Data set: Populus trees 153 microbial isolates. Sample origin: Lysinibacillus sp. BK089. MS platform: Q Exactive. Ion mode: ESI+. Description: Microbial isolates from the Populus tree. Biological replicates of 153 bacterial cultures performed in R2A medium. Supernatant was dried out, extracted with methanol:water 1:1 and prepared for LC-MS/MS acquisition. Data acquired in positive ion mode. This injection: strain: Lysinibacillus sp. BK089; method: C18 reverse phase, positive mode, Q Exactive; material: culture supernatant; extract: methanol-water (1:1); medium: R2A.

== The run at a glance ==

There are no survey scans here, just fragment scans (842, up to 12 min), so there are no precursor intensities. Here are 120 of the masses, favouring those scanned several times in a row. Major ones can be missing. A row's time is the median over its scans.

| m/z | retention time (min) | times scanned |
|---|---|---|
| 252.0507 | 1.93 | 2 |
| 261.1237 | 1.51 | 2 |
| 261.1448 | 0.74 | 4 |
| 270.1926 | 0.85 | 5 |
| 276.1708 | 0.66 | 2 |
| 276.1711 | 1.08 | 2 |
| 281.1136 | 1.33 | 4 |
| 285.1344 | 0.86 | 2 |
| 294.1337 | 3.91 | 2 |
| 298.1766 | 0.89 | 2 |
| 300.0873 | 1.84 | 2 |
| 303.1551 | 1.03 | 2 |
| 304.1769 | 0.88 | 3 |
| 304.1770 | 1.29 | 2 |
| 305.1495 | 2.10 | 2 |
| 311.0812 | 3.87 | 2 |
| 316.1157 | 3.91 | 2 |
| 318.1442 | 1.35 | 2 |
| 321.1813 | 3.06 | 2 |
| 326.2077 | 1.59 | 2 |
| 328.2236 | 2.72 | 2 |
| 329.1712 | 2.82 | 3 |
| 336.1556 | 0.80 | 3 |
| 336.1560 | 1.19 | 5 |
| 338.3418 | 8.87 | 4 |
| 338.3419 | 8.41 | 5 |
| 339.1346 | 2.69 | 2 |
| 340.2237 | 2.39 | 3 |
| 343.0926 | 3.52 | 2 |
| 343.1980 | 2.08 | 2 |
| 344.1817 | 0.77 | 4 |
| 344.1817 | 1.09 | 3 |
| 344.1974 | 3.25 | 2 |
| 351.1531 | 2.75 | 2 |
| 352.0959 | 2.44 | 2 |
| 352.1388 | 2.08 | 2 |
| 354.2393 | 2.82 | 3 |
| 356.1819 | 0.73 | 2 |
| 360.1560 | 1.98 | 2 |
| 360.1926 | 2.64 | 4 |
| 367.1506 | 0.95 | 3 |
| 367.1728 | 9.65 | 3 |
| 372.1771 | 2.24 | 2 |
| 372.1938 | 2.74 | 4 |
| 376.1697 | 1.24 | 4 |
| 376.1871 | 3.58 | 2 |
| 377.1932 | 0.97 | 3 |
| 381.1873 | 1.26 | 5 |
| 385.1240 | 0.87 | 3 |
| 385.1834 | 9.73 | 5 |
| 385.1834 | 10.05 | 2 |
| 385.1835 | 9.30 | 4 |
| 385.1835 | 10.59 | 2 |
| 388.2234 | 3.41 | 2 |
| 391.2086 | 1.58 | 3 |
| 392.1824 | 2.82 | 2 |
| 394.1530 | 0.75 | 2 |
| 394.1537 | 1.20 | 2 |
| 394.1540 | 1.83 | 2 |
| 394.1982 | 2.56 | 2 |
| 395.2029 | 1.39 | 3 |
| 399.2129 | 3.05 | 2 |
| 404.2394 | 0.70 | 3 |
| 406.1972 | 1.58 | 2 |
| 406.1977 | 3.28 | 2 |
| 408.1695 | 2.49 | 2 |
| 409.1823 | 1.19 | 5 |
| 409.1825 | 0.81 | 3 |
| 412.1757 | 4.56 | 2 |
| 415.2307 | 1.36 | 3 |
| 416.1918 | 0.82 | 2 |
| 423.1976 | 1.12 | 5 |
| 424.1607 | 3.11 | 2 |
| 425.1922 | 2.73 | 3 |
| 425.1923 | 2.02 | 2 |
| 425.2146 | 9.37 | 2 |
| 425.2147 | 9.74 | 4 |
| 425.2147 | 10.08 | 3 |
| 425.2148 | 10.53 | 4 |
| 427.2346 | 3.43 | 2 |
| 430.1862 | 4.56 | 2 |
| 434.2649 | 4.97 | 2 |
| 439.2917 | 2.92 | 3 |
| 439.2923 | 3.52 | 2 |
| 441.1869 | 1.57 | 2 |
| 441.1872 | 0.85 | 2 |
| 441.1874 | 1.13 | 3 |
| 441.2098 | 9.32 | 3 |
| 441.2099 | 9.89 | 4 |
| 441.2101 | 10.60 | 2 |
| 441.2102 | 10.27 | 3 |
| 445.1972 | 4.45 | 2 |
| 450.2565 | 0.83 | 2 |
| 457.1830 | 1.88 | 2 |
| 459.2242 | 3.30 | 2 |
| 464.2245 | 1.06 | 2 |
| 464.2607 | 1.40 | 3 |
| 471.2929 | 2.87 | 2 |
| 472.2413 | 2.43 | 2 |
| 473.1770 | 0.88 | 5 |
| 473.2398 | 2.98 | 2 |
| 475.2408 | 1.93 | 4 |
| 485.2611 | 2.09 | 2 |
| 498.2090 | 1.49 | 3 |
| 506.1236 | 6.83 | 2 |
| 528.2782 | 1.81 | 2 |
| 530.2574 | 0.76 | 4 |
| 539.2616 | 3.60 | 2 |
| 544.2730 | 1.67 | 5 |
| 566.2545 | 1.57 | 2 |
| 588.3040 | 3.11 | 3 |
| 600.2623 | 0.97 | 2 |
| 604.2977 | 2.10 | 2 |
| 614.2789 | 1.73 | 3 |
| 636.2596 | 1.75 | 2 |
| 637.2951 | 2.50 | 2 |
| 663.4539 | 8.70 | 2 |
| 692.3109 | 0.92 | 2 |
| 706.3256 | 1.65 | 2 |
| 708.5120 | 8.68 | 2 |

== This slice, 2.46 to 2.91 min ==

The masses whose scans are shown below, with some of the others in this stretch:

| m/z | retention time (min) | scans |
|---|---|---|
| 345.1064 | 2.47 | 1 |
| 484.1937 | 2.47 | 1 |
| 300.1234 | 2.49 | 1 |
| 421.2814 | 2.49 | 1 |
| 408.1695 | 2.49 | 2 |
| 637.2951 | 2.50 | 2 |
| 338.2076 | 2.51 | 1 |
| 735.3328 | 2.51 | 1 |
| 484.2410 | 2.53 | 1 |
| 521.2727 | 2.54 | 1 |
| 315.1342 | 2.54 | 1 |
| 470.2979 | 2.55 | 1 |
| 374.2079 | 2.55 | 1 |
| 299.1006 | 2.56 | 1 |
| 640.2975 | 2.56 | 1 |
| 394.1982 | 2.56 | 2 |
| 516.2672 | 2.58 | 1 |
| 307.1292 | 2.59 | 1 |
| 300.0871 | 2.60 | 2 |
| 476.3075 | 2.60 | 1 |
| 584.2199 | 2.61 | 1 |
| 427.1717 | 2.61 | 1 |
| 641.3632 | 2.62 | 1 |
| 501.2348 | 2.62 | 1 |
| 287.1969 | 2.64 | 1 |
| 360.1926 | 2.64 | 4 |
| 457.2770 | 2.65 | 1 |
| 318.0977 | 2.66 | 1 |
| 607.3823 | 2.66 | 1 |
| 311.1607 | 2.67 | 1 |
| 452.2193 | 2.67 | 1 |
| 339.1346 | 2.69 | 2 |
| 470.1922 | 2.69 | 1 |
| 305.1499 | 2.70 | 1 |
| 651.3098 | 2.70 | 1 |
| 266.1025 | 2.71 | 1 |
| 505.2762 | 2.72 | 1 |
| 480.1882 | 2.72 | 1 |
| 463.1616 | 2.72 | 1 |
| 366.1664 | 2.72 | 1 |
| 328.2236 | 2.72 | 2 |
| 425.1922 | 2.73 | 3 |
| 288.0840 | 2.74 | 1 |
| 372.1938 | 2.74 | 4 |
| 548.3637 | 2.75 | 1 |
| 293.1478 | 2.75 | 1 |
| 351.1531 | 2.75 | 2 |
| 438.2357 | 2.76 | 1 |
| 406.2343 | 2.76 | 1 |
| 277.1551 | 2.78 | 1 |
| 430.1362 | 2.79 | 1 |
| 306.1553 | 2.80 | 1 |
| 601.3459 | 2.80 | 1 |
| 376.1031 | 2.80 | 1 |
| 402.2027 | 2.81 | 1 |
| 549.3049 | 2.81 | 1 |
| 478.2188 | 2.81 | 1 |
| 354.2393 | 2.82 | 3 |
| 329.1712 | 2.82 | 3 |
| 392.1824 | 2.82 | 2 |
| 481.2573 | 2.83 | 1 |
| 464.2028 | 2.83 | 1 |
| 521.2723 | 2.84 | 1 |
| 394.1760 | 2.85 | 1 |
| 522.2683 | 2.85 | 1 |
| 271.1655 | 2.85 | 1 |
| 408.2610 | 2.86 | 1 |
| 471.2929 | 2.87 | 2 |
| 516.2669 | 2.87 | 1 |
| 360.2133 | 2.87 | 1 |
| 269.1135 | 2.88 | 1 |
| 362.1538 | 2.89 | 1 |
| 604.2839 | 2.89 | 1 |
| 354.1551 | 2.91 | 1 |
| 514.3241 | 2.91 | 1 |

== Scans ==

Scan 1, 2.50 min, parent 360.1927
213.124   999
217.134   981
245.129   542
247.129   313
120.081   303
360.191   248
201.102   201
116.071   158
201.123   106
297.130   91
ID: [M+H]+ of C19H25N3O4; probably Phe-Pro-Pro, NC(Cc1ccccc1)C(=O)N1CCCC1C(=O)N1CCCC1C(=O)O or a near isomer. Likely class: Polypeptides.
Peak formulas, by exact mass: 116.071 = C5H10NO2+; 201.102 = C12H13N2O+; 201.123 = C9H17N2O3+; 213.124 = C10H17N2O3+; 217.134 = C13H17N2O+; 245.129 = C14H17N2O2+; 360.191 = precursor

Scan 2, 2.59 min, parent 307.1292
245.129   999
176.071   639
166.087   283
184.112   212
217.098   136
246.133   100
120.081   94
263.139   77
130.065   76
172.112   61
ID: Ion C15H19N2O5+, likely [M+H]+ of C15H18N2O5; structure open.
Structure candidates for C15H18N2O5 [M+H]+, most likely first: O=C(O)C(Cc1ccccc1)NC(=O)C1CCCN1C(=O)O, p=27%; Carbobenzoxyglycyl-proline, O=C(NCC(=O)N1CCCC1C(=O)O)OCc1ccccc1, p=6%; something else, p=67%
Peak formulas, by exact mass: 130.065 = C9H8N+; 166.087 = C9H12NO2+; 172.112 = C12H14N+; 176.071 = C10H10NO2+; 184.112 = C13H14N+; 217.098 = C12H13N2O2+; 245.129 = C14H17N2O2+; 263.139 = C14H19N2O3+

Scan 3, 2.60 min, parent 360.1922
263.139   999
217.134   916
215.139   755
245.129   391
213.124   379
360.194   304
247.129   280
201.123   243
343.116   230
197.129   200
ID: Tentatively Pro-Pro-Phe, O=C(O)C(Cc1ccccc1)NC(=O)C1CCCN1C(=O)C1CCCN1 or a related isomer (C19H25N3O4, [M+H]+). Likely class: Polypeptides.
Peak formulas, by exact mass: 197.129 = C10H17N2O2+; 201.123 = C9H17N2O3+; 213.124 = C10H17N2O3+; 215.139 = C10H19N2O3+; 217.134 = C13H17N2O+; 245.129 = C14H17N2O2+; 263.139 = C14H19N2O3+; 360.194 = precursor

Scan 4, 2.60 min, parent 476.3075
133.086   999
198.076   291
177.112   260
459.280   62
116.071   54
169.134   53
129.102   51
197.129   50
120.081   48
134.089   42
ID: The ion is C20H46NO11+.
Peak formulas, by exact mass: 133.086 = C6H13O3+; 177.112 = C8H17O4+; 198.076 = C9H12NO4+; 459.280 = C20H43O11+

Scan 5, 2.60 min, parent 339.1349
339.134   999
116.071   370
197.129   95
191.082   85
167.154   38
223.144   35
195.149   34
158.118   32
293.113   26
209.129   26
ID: Low-mass fragments fit 158.118 C8H16NO2+, 116.071 C5H10NO2+. Tentative formulas, best first: C19H19N2O4+, score 0.21.

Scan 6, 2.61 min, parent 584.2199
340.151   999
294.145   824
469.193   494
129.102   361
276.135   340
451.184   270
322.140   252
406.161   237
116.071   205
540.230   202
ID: Precursor loses CO2 to 540.230. Low-mass fragments fit 116.071 C5H10NO2+.

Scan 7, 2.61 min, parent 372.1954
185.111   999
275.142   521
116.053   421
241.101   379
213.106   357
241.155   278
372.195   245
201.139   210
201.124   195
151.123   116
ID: Ion C17H30N3O4S+, likely [M+H]+ of C17H29N3O4S; structure open. A better scan would help confirm this.
Peak formulas, by exact mass: 116.053 = C5H10NS+; 151.123 = C9H15N2+; 185.111 = C9H17N2S+; 201.124 = C9H17N2O3+; 201.139 = C13H17N2+; 213.106 = C10H17N2OS+; 241.101 = C11H17N2O2S+; 241.155 = C12H21N2O3+; 275.142 = C12H23N2O3S+; 372.195 = precursor

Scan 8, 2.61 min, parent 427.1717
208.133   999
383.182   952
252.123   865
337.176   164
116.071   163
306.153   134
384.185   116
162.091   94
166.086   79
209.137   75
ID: Ion C19H27N2O9+, likely [M+H]+ of C19H26N2O9; structure open.
Peak formulas, by exact mass: 116.071 = C5H10NO2+; 162.091 = C10H12NO+; 166.086 = C9H12NO2+; 208.133 = C12H18NO2+; 252.123 = C13H18NO4+; 337.176 = C17H25N2O5+; 383.182 = C18H27N2O7+

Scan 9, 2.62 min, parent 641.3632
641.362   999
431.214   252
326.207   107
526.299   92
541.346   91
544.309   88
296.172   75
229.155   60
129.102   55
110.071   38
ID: Low-mass fragments fit 110.071 C5H8N3+.

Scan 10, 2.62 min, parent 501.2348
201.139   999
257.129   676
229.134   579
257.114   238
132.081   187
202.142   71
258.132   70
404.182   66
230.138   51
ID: Tentative composition C25H33N4O7+.
Peak formulas, by exact mass: 132.081 = C9H10N+; 201.139 = C13H17N2+; 229.134 = C14H17N2O+; 257.114 = C11H17N2O5+; 257.129 = C15H17N2O2+; 404.182 = C20H26N3O6+

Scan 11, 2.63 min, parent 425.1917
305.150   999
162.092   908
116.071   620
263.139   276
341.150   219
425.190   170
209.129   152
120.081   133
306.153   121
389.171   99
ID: Ion C20H29N2O8+, likely [M+H]+ of C20H28N2O8; structure open.
Peak formulas, by exact mass: 116.071 = C5H10NO2+; 162.092 = C10H12NO+; 209.129 = C11H17N2O2+; 263.139 = C14H19N2O3+; 305.150 = C16H21N2O4+; 341.150 = C19H21N2O4+; 389.171 = C20H25N2O6+; 425.190 = precursor

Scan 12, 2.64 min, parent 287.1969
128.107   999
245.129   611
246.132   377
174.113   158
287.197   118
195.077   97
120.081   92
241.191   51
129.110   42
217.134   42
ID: Ion C14H27N2O4+, likely [M+H]+ of C14H26N2O4; structure open. Likely class: Carboxylic acids and derivatives.
Peak formulas, by exact mass: 128.107 = C7H14NO+; 174.113 = C8H16NO3+; 217.134 = C13H17N2O+; 241.191 = C13H25N2O2+; 287.197 = precursor

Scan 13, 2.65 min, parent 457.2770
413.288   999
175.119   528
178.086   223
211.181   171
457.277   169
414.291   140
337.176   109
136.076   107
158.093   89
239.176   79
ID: Precursor loses CO2 to 413.288. Low-mass fragments fit 158.093 C6H12N3O2+, 136.076 C8H10NO+. Tentative formulas, best first: C20H37N6O6+, score 0.24.

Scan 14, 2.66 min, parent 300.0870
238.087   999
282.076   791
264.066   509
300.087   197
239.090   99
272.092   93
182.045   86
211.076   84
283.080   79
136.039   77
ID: The ion is C16H14NO5+.
Peak formulas, by exact mass: 136.039 = C7H6NO2+; 182.045 = C8H8NO4+; 211.076 = C14H11O2+; 238.087 = C15H12NO2+; 264.066 = C16H10NO3+; 272.092 = C15H14NO4+; 282.076 = C16H12NO4+; 300.087 = precursor

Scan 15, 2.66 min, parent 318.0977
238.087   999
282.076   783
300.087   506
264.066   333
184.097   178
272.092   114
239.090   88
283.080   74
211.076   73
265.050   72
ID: Ion C16H16NO6+, likely [M+H]+ of C16H15NO6; structure open.
Peak formulas, by exact mass: 211.076 = C14H11O2+; 238.087 = C15H12NO2+; 264.066 = C16H10NO3+; 265.050 = C16H9O4+; 272.092 = C15H14NO4+; 282.076 = C16H12NO4+; 300.087 = C16H14NO5+

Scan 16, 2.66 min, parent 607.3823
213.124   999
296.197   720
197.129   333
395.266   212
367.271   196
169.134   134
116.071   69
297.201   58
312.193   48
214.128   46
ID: Tentatively CC(C)C(NC(=O)C1CCCN1)C(=O)NC(C(=O)NC(C(=O)N1CCCC1C(=O)N1CCCC1C(=O)O)C(C)C)C(C)C or a related isomer (C30H50N6O7, [M+H]+). Likely class: Polypeptides.
Peak formulas, by exact mass: 116.071 = C5H10NO2+; 169.134 = C9H17N2O+; 197.129 = C10H17N2O2+; 213.124 = C10H17N2O3+; 296.197 = C15H26N3O3+; 312.193 = C15H26N3O4+; 395.266 = C20H35N4O4+

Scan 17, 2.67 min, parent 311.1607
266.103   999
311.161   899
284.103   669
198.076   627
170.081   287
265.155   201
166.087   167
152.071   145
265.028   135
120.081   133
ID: Tentative composition C15H23N2O5+. A better scan would help confirm this.
Peak formulas, by exact mass: 152.071 = C8H10NO2+; 166.087 = C9H12NO2+; 170.081 = C8H12NO3+; 198.076 = C9H12NO4+; 265.155 = C14H21N2O3+; 266.103 = C13H16NO5+; 311.161 = precursor

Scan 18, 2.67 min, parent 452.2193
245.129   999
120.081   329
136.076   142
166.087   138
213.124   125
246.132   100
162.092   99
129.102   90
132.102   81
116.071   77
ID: Tentative composition C25H30N3O5+.
Peak formulas, by exact mass: 116.071 = C5H10NO2+; 132.102 = C6H14NO2+; 136.076 = C8H10NO+; 162.092 = C10H12NO+; 166.087 = C9H12NO2+; 213.124 = C10H17N2O3+; 245.129 = C14H17N2O2+

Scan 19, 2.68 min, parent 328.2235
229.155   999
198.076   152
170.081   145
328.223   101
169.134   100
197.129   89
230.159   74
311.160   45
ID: Ion C16H30N3O4+, likely [M+H]+ of C16H29N3O4; structure open. Likely class: Carboxylic acids and derivatives.
Structure candidates for C16H29N3O4 [M+H]+, most likely first: Diprotin B, CC(C)CC(NC(=O)C1CCCN1C(=O)C(N)C(C)C)C(=O)O, p=19%; CCC(C)C(NC(=O)C1CCCN1C(=O)C(N)C(C)C)C(=O)O, p=9%; something else, p=72%
Peak formulas, by exact mass: 169.134 = C9H17N2O+; 170.081 = C8H12NO3+; 197.129 = C10H17N2O2+; 198.076 = C9H12NO4+; 229.155 = C11H21N2O3+; 328.223 = precursor

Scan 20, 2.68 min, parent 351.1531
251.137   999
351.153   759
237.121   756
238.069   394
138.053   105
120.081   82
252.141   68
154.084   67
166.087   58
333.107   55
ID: Ion C15H24N2NaO6+, likely [M+Na]+ of C15H24N2O6; structure open.
Structure candidates for C15H24N2O6 [M+Na]+, most likely first: CC(C)CC(NC(=O)C1CCCN1C(=O)CCC(=O)O)C(=O)O (in silico), p=7%; CCC(C)C(NC(=O)C1CCCN1C(=O)CCC(=O)O)C(=O)O (in silico), p=6%; something else, p=87%
Peak formulas, by exact mass: 138.053 = C5H9NNaO2+; 154.084 = C6H13NNaO2+; 166.087 = C9H12NO2+; 237.121 = C10H18N2NaO3+; 238.069 = C9H13NNaO5+; 251.137 = C11H20N2NaO3+; 351.153 = precursor

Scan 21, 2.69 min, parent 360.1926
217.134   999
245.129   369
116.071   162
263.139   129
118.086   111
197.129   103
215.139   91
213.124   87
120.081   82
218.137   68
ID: [M+H]+ of C19H25N3O4; probably Pro-Phe-Pro, O=C(NC(Cc1ccccc1)C(=O)N1CCCC1C(=O)O)C1CCCN1 or a near isomer. Likely class: Polypeptides.
Peak formulas, by exact mass: 116.071 = C5H10NO2+; 118.086 = C5H12NO2+; 197.129 = C10H17N2O2+; 213.124 = C10H17N2O3+; 215.139 = C10H19N2O3+; 217.134 = C13H17N2O+; 245.129 = C14H17N2O2+; 263.139 = C14H19N2O3+

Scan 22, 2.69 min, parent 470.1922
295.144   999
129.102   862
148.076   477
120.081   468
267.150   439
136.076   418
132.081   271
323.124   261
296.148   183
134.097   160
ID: Ion C24H28N3O7+, likely [M+H]+ of C24H27N3O7; structure open.
Peak formulas, by exact mass: 132.081 = C9H10N+; 134.097 = C9H12N+; 136.076 = C8H10NO+; 148.076 = C9H10NO+; 267.150 = C17H19N2O+; 295.144 = C18H19N2O2+; 323.124 = C15H19N2O6+

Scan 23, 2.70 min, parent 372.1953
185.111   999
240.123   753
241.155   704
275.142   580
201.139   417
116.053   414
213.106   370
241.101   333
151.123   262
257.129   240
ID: Tentative composition C17H30N3O4S+. A better scan would help confirm this.
Peak formulas, by exact mass: 116.053 = C5H10NS+; 151.123 = C9H15N2+; 185.111 = C9H17N2S+; 201.139 = C13H17N2+; 213.106 = C10H17N2OS+; 240.123 = C12H18NO4+; 241.101 = C11H17N2O2S+; 241.155 = C12H21N2O3+; 257.129 = C15H17N2O2+; 275.142 = C12H23N2O3S+

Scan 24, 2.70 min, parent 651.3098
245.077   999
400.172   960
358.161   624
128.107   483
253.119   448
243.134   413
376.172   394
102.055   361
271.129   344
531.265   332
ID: Low-mass fragments fit 128.107 C7H14NO+, 102.055 C4H8NO2+.

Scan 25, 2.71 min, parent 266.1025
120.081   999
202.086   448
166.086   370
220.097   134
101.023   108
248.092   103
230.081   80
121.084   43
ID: The ion is C13H16NO5+. Likely class: Carboxylic acids and derivatives.
Peak formulas, by exact mass: 101.023 = C4H5O3+; 166.086 = C9H12NO2+; 202.086 = C12H12NO2+; 220.097 = C12H14NO3+; 230.081 = C13H12NO3+; 248.092 = C13H14NO4+

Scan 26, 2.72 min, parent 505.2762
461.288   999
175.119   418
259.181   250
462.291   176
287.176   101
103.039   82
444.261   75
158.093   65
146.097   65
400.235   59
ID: Ion C24H37N6O6+, likely [M+H]+ of C24H36N6O6; structure open.
Peak formulas, by exact mass: 103.039 = C4H7O3+; 146.097 = C10H12N+; 158.093 = C6H12N3O2+; 175.119 = C6H15N4O2+; 259.181 = C16H23N2O+; 287.176 = C17H23N2O2+; 400.235 = C21H30N5O3+; 444.261 = C23H34N5O4+; 461.288 = C23H37N6O4+

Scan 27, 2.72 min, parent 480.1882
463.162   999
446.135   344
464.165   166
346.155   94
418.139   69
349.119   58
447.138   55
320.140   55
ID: Tentative composition C24H26N5O6+.
Peak formulas, by exact mass: 320.140 = C19H18N3O2+; 346.155 = C21H20N3O2+; 349.119 = C20H17N2O4+; 418.139 = C23H20N3O5+; 463.162 = C24H23N4O6+

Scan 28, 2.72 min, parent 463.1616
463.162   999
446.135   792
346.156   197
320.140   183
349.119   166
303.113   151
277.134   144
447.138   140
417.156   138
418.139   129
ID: Tentative composition C24H23N4O6+.
Peak formulas, by exact mass: 277.134 = C18H17N2O+; 303.113 = C19H15N2O2+; 320.140 = C19H18N3O2+; 346.156 = C21H20N3O2+; 349.119 = C20H17N2O4+; 417.156 = C23H21N4O4+; 418.139 = C23H20N3O5+; 446.135 = C24H20N3O6+; 463.162 = precursor

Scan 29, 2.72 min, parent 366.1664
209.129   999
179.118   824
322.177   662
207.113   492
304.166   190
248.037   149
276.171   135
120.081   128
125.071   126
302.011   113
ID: Ion C17H24N3O6+, likely [M+H]+ of C17H23N3O6; structure open. Likely class: Carboxylic acids and derivatives.
Peak formulas, by exact mass: 125.071 = C6H9N2O+; 179.118 = C10H15N2O+; 207.113 = C11H15N2O2+; 209.129 = C11H17N2O2+; 276.171 = C15H22N3O2+; 304.166 = C16H22N3O3+; 322.177 = C16H24N3O4+

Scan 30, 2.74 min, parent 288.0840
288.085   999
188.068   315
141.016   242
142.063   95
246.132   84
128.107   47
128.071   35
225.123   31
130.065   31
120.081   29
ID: [M+Na]+ of C13H15NO5, probably N-succinyl-phenylalanine, O=C(O)CCC(=O)NC(Cc1ccccc1)C(=O)O.
Structure candidates for C13H15NO5 [M+Na]+, most likely first: N-succinyl-phenylalanine, O=C(O)CCC(=O)NC(Cc1ccccc1)C(=O)O, p=71%; something else, p=29%
Peak formulas, by exact mass: 128.071 = C6H10NO2+; 130.065 = C9H8N+; 141.016 = C4H6NaO4+; 142.063 = C8H9NNa+; 188.068 = C9H11NNaO2+; 288.085 = precursor

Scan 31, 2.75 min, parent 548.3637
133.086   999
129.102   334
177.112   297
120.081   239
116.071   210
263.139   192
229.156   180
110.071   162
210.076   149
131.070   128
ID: Low-mass fragments fit 133.086 C6H13O3+, 131.070 C6H11O3+, 116.071 C5H10NO2+, 110.071 C5H8N3+.

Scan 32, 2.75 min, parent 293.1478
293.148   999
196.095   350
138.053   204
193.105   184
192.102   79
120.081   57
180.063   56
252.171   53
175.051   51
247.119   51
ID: Not annotated.

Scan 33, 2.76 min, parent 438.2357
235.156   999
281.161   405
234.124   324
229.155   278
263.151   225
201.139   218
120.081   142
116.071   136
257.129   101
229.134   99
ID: Tentative composition C20H32N5O6+.
Peak formulas, by exact mass: 116.071 = C5H10NO2+; 201.139 = C13H17N2+; 229.134 = C14H17N2O+; 229.155 = C11H21N2O3+; 234.124 = C12H16N3O2+; 235.156 = C12H19N4O+; 257.129 = C15H17N2O2+; 263.151 = C13H19N4O2+; 281.161 = C13H21N4O3+

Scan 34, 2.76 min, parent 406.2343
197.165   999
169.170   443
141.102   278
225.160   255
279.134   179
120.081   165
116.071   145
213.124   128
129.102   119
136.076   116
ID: Ion C21H32N3O5+, likely [M+H]+ of C21H31N3O5; structure open.
Peak formulas, by exact mass: 116.071 = C5H10NO2+; 136.076 = C8H10NO+; 141.102 = C7H13N2O+; 169.170 = C10H21N2+; 197.165 = C11H21N2O+; 213.124 = C10H17N2O3+; 225.160 = C12H21N2O2+; 279.134 = C14H19N2O4+

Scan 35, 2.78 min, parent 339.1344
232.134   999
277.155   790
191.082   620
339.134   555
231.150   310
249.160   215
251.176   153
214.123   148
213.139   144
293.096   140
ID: Tentative composition C19H19N2O4+. A better scan would help confirm this.

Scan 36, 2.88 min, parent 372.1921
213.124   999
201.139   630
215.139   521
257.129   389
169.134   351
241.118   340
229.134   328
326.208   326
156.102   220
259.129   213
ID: Tentative composition C20H26N3O4+.
Peak formulas, by exact mass: 156.102 = C8H14NO2+; 169.134 = C9H17N2O+; 201.139 = C13H17N2+; 213.124 = C10H17N2O3+; 215.139 = C10H19N2O3+; 229.134 = C14H17N2O+; 241.118 = C11H17N2O4+; 257.129 = C15H17N2O2+

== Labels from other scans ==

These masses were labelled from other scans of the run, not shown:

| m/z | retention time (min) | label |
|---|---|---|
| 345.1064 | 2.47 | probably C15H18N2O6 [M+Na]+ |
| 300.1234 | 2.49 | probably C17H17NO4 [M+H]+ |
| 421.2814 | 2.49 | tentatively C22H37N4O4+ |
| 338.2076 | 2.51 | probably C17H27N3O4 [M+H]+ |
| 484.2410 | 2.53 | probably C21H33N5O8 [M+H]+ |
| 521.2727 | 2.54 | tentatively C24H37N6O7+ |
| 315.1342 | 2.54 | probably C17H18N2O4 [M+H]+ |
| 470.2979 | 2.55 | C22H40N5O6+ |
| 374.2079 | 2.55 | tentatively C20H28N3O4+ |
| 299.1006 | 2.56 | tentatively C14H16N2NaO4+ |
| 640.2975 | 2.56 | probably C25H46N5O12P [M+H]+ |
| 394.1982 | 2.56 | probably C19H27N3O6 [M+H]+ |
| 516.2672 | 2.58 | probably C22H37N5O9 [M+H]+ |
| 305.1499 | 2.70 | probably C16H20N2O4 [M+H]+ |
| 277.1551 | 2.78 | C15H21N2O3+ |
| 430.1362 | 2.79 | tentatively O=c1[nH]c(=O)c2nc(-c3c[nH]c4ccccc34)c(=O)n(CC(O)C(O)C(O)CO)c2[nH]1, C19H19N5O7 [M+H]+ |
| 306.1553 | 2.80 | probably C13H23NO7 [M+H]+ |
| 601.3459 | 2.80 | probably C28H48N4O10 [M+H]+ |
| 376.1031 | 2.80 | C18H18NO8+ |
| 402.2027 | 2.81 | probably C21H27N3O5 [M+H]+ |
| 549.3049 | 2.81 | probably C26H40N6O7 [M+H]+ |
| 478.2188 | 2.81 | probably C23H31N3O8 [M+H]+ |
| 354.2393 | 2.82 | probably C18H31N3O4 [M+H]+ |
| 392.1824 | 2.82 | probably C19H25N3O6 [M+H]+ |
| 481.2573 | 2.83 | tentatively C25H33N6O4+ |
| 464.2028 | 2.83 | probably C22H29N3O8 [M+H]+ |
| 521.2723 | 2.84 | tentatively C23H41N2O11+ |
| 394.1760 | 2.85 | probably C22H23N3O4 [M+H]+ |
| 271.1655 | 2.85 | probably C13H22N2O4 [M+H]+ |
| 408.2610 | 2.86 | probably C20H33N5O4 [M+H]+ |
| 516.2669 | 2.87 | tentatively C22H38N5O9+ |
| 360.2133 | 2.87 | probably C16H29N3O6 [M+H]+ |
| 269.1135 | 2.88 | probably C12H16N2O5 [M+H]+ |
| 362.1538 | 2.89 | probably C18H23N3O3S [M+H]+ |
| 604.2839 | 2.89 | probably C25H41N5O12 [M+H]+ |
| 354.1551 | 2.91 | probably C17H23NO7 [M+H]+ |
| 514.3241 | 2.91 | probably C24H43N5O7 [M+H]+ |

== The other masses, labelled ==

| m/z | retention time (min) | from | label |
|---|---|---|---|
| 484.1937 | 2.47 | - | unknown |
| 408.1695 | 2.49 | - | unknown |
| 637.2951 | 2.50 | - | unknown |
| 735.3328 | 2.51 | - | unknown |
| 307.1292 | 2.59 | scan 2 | probably C15H18N2O5 [M+H]+ |
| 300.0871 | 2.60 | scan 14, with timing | probably [M+H-H2O]+ of the molecule that gives 318.0977 (C16H15NO6) |
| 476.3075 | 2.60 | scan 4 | C20H46NO11+ |
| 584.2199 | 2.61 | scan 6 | unknown |
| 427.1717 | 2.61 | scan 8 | probably C19H26N2O9 [M+H]+ |
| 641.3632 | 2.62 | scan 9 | unknown |
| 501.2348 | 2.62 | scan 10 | tentatively C25H33N4O7+ |
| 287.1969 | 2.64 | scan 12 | probably C14H26N2O4 [M+H]+ |
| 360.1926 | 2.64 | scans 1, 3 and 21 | likely Phe-Pro-Pro or an isomer, C19H25N3O4 [M+H]+ |
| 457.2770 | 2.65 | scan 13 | unknown |
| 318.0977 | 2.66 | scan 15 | probably C16H15NO6 [M+H]+ |
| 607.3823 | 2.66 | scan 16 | tentatively CC(C)C(NC(=O)C1CCCN1)C(=O)NC(C(=O)NC(C(=O)N1CCCC1C(=O)N1CCCC1C(=O)O)C(C)C)C(C)C or an isomer, C30H50N6O7 [M+H]+ |
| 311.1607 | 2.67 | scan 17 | tentatively C15H23N2O5+ |
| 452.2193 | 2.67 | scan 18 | tentatively C25H30N3O5+ |
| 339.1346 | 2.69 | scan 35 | tentatively C19H19N2O4+ |
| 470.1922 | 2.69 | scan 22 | probably C24H27N3O7 [M+H]+ |
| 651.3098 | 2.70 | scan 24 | unknown |
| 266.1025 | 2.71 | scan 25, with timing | probably [M+H]+ of the molecule that gives 288.0840 (likely N-succinyl-phenylalanine) |
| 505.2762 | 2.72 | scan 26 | probably C24H36N6O6 [M+H]+ |
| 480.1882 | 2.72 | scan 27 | tentatively C24H26N5O6+ |
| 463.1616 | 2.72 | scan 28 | tentatively C24H23N4O6+ |
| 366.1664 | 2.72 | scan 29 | probably C17H23N3O6 [M+H]+ |
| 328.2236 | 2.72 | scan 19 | probably C16H29N3O4 [M+H]+ |
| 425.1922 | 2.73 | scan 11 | probably C20H28N2O8 [M+H]+ |
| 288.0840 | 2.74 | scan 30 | likely N-succinyl-phenylalanine, C13H15NO5 [M+Na]+ |
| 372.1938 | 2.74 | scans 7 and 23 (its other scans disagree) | probably C17H29N3O4S [M+H]+ |
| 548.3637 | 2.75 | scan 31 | unknown |
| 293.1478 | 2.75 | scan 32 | unknown |
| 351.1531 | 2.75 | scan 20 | probably C15H24N2O6 [M+Na]+ |
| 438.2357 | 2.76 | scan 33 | tentatively C20H32N5O6+ |
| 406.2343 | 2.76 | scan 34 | probably C21H31N3O5 [M+H]+ |
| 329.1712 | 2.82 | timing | probably [M+H]+ of the molecule that gives 351.1531 (C15H24N2O6) |
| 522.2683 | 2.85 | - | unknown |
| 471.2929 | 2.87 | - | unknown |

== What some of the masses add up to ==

- At 2.66 min, 2 masses probably come from one molecule, C16H15NO6: 318.0977 [M+H]+ and 300.0871 [M+H-H2O]+.
- At 2.74 min, 2 masses probably come from one molecule, likely N-succinyl-phenylalanine (C13H15NO5): 288.0840 [M+Na]+ and 266.1025 [M+H]+.
- At 2.75 min, 2 masses probably come from one molecule, C15H24N2O6: 351.1531 [M+Na]+ and 329.1712 [M+H]+.